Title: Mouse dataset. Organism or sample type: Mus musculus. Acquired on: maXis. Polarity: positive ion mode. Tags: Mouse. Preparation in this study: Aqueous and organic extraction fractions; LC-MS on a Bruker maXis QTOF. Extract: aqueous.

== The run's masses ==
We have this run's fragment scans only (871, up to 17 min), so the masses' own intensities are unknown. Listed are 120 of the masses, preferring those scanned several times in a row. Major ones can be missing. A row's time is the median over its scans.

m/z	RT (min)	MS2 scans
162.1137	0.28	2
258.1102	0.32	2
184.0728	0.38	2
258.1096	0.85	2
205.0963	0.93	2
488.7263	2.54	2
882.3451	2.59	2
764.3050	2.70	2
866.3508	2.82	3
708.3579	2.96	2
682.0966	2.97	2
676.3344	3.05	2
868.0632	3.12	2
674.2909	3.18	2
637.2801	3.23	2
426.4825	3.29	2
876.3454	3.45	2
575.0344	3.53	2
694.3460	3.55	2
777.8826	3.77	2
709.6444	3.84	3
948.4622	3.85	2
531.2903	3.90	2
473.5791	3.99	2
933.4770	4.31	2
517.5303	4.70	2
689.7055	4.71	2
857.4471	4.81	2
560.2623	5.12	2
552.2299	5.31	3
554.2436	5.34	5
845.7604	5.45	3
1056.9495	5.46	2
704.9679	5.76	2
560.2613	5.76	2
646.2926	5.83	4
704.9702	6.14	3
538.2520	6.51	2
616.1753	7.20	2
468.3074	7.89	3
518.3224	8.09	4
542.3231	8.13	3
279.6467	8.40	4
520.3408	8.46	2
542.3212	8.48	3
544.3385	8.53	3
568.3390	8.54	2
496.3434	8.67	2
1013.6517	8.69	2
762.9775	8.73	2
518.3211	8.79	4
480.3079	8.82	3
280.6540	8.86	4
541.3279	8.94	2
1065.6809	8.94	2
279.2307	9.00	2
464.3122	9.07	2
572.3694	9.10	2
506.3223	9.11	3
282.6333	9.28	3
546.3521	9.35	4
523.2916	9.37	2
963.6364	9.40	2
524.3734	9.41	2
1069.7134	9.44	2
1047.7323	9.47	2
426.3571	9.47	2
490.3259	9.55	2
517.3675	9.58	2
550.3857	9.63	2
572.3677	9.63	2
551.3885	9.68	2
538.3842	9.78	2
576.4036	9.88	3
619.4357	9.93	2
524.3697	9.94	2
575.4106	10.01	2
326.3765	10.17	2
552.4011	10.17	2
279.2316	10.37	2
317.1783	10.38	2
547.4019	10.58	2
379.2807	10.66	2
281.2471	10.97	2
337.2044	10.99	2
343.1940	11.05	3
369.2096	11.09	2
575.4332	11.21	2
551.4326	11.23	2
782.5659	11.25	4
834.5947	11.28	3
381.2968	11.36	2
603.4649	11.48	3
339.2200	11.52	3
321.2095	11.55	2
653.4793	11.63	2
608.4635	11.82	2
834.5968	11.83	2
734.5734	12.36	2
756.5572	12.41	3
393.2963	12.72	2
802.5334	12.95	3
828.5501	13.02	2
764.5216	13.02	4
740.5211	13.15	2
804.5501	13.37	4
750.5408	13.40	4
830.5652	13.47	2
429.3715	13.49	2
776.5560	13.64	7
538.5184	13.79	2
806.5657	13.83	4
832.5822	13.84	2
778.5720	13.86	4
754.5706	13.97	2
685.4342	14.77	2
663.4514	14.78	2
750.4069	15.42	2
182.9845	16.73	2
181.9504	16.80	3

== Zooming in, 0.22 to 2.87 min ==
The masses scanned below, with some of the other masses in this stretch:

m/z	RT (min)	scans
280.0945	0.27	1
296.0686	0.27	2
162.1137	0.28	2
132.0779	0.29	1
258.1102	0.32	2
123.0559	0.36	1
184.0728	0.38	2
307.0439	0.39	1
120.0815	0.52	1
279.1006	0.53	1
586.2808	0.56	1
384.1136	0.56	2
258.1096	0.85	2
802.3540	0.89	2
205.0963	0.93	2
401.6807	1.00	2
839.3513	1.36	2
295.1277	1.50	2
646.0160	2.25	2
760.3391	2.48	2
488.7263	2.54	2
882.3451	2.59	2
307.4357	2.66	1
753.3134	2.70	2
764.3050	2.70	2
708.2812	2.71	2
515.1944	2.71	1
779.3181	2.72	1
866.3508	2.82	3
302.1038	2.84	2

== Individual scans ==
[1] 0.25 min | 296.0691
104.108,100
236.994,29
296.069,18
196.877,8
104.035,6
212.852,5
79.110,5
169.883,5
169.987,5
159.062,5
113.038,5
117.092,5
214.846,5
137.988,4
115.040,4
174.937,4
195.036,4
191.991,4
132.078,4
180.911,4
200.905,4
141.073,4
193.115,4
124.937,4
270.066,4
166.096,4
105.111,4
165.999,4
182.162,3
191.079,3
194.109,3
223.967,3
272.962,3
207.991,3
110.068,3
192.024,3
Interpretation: Ranked ion formulas (unconfirmed): C12H14N3O4S+, score 0.29. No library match.

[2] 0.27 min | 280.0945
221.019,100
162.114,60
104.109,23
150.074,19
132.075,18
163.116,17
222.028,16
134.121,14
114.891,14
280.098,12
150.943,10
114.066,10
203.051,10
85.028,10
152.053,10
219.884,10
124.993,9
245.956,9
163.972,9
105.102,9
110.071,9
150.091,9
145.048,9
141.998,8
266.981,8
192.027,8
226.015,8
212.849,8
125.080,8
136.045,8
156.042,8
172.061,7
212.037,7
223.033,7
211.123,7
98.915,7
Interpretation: Best ion formula, uncertain: C8H20NNaO6P+. This scan alone may not settle the call.

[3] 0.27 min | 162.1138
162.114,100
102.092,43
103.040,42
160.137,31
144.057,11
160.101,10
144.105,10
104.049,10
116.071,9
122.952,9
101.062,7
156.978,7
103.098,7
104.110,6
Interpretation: The ion is C7H16NO3+. This scan alone may not settle the call.

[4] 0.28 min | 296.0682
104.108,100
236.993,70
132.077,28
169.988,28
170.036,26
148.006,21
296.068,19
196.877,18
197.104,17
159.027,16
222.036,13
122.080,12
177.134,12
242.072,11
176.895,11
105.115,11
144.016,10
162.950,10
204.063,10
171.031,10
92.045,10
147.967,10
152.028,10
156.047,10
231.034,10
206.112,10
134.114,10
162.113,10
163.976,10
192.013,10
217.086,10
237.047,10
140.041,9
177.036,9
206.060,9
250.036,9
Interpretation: Neutral losses: C3H9N to 236.993. By mass alone: 104.108 C5H14NO+. Commonly read as 104.108 (choline), though other structures fit. Formula: undetermined. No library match.

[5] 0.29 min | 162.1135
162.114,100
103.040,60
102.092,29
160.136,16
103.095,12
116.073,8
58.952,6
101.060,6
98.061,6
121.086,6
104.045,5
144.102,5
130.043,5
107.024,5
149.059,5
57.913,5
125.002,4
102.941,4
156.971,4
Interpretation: The ion is C7H16NO3+. This scan alone may not settle the call.
Peak assignments:
  m/z 98.061 C5H8NO+
  m/z 101.060 C5H9O2+ (C2H7NO lost)
  m/z 102.092 C5H12NO+ (C2H4O2 lost)
  m/z 103.040 C4H7O3+ (C3H9N lost)
  m/z 121.086 C5H13O3+ (C2H3N lost)
  m/z 144.102 C7H14NO2+ (H2O lost)
  m/z 162.114 precursor

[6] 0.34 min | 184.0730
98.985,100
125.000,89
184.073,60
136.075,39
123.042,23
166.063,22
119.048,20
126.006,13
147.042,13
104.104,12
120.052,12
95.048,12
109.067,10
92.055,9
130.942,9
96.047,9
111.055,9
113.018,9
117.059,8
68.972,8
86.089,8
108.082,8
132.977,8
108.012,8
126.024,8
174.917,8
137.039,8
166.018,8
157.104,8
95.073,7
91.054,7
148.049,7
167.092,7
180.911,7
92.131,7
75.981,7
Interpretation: Likely Phosphocholine, C[N+](C)(C)CCOP(=O)([O-])O (C5H15NO4P, [M]+). This scan alone may not settle the call.
Possible structures for C5H14NO4P [M]+ (probability):
  Phosphocholine, C[N+](C)(C)CCOP(=O)([O-])O 0.87
  other 0.13
Peak assignments:
  m/z 98.985 H4O4P+ (C5H11N lost)
  m/z 125.000 C2H6O4P+ (C3H9N lost)
  m/z 166.063 C5H13NO3P+ (H2O lost)
  m/z 184.073 precursor

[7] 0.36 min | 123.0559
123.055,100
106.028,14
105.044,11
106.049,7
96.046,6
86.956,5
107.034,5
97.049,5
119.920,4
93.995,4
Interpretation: The ion is C6H7N2O+. This scan alone may not settle the call.

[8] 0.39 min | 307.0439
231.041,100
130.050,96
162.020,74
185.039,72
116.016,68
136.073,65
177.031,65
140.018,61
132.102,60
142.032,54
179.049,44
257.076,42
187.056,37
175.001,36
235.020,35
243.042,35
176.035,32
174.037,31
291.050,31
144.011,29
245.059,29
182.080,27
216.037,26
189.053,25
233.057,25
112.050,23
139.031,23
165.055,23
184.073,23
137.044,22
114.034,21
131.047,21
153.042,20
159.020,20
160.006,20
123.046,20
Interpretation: Neutral losses: C5H8O4 to 175.001. By mass alone: 130.050 C5H8NO3+. Formula: undetermined. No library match.

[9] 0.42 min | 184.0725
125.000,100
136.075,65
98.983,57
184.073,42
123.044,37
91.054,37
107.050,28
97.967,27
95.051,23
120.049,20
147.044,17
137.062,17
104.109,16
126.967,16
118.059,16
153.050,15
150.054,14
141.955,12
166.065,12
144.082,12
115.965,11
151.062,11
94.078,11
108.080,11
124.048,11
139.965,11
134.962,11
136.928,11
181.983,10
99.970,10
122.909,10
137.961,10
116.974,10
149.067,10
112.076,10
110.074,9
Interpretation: The ion is C5H15NO4P+. This scan alone may not settle the call.

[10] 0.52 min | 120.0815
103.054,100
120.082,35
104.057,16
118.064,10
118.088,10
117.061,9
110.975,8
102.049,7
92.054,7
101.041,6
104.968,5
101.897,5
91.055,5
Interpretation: Best ion formula, uncertain: C8H10N+. This scan alone may not settle the call.
Peak assignments:
  m/z 91.055 C7H7+ (CH3N lost)
  m/z 103.054 C8H7+ (NH3 lost)
  m/z 120.082 precursor

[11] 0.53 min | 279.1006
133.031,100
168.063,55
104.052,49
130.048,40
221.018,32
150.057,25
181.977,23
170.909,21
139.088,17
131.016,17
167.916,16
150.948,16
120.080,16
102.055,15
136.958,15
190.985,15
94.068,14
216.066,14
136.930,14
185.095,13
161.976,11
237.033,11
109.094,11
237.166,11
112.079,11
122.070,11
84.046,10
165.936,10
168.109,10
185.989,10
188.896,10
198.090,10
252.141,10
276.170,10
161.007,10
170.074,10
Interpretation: Tentatively gamma-Glutamylmethionine, CSCCC(NC(=O)CCC(N)C(=O)O)C(=O)O (C10H18N2O5S, [M+H]+). Much of the strong signal is not assigned to this ion.

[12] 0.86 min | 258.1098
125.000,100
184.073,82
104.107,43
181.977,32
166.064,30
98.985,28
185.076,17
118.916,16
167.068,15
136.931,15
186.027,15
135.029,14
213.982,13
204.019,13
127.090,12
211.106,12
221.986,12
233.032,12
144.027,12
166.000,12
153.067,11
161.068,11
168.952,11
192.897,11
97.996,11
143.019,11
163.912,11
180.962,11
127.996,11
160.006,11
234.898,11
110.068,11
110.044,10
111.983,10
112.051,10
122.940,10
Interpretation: The ion is C8H21NO6P+.

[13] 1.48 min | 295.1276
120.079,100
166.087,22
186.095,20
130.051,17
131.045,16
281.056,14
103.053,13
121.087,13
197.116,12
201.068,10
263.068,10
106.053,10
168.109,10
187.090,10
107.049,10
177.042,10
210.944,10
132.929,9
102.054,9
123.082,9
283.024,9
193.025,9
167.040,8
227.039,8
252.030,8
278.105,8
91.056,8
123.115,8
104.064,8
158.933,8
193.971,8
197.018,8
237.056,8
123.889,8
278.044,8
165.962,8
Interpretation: Likely formula C14H18N2O5 ([M+H]+, ion C14H19N2O5+).
Possible structures for C14H18N2O5 [M+H]+ (probability):
  Glutamylphenylalanine, NC(CCC(=O)NC(Cc1ccccc1)C(=O)O)C(=O)O 0.38
  other 0.62
Peak assignments:
  m/z 102.054 C4H8NO2+ (C10H11NO3 lost)
  m/z 103.053 C8H7+ (C6H12N2O5 lost)
  m/z 107.049 C7H7O+ (C7H12N2O4 lost)
  m/z 121.087 C5H13O3+ (C9H6N2O2 lost)
  m/z 130.051 C5H8NO3+ (C9H11NO2 lost)
  m/z 131.045 C4H7N2O3+ (C10H12O2 lost)
  m/z 166.087 C9H12NO2+ (C5H7NO3 lost)
  m/z 193.025 C8H5N2O4+ (C6H14O lost)
  m/z 197.018 C7H5N2O5+ (C7H14 lost)
  m/z 197.116 C11H17O3+ (C3H2N2O2 lost)
  m/z 201.068 C11H9N2O2+

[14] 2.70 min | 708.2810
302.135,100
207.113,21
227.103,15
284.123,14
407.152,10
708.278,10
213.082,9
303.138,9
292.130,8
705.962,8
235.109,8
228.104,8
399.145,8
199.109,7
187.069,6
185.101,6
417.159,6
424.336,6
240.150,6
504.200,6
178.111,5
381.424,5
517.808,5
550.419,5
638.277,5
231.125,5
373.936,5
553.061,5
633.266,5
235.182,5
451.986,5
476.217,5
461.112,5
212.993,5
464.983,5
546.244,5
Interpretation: Formula: undetermined. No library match.

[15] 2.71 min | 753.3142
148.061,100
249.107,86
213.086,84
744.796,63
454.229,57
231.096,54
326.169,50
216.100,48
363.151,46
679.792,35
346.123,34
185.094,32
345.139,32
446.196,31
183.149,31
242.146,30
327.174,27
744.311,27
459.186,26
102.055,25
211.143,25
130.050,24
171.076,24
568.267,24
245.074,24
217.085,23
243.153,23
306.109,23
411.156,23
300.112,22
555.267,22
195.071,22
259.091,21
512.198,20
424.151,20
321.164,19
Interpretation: By mass alone: 130.050 C5H8NO3+, 102.055 C4H8NO2+. Formula: undetermined. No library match.

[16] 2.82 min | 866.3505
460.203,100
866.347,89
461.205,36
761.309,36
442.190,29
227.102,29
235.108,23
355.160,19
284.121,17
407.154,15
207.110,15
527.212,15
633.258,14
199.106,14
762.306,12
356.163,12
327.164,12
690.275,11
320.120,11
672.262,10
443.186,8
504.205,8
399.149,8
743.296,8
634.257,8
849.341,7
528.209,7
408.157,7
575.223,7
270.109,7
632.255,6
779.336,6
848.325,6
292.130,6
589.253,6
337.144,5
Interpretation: Best ion formula, uncertain: C36H52N9O16+.
Peak assignments:
  m/z 235.108 C12H15N2O3+
  m/z 761.309 C33H45N8O13+ (C3H7NO3 lost)
  m/z 762.306 C32H44N9O13+ (C4H8O3 lost)
  m/z 866.347 precursor

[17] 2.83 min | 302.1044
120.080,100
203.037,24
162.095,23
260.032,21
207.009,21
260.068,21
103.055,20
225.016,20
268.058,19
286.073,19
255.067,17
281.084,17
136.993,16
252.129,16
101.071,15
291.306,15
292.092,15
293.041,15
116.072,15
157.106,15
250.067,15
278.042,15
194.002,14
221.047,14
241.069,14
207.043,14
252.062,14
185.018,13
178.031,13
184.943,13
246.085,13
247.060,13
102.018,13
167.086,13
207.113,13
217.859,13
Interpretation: By mass alone: 103.055 C8H7+, 102.018 C3H4NO3+, 101.071 C4H9N2O+. Ranked ion formulas (unconfirmed): C13H20NO5S+, score 0.08. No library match.

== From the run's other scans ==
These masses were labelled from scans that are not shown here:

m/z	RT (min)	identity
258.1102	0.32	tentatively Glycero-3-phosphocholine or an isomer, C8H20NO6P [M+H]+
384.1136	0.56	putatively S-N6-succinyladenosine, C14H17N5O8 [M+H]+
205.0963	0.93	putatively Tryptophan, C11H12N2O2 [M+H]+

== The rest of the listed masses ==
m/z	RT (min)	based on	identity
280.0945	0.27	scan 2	tentatively C8H20NNaO6P+
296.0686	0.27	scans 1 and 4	unknown
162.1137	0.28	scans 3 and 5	probably C7H16NO3+
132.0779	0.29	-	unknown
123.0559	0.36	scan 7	probably C6H7N2O+
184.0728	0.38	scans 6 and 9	likely Phosphocholine, C5H15NO4P [M]+
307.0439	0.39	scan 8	unknown
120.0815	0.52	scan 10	tentatively C8H10N+
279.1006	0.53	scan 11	tentatively gamma-Glutamylmethionine, C10H18N2O5S [M+H]+ (the spectrum may be mixed)
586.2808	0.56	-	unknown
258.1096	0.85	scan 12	probably C8H21NO6P+
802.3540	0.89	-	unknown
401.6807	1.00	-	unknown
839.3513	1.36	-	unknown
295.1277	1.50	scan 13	probably C14H18N2O5 [M+H]+
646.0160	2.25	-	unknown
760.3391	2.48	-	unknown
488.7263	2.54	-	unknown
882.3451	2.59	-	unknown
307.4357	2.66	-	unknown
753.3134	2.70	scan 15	unknown
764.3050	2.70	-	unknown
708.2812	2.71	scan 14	unknown
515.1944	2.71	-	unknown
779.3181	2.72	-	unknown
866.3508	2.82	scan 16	tentatively C36H52N9O16+
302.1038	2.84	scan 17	unknown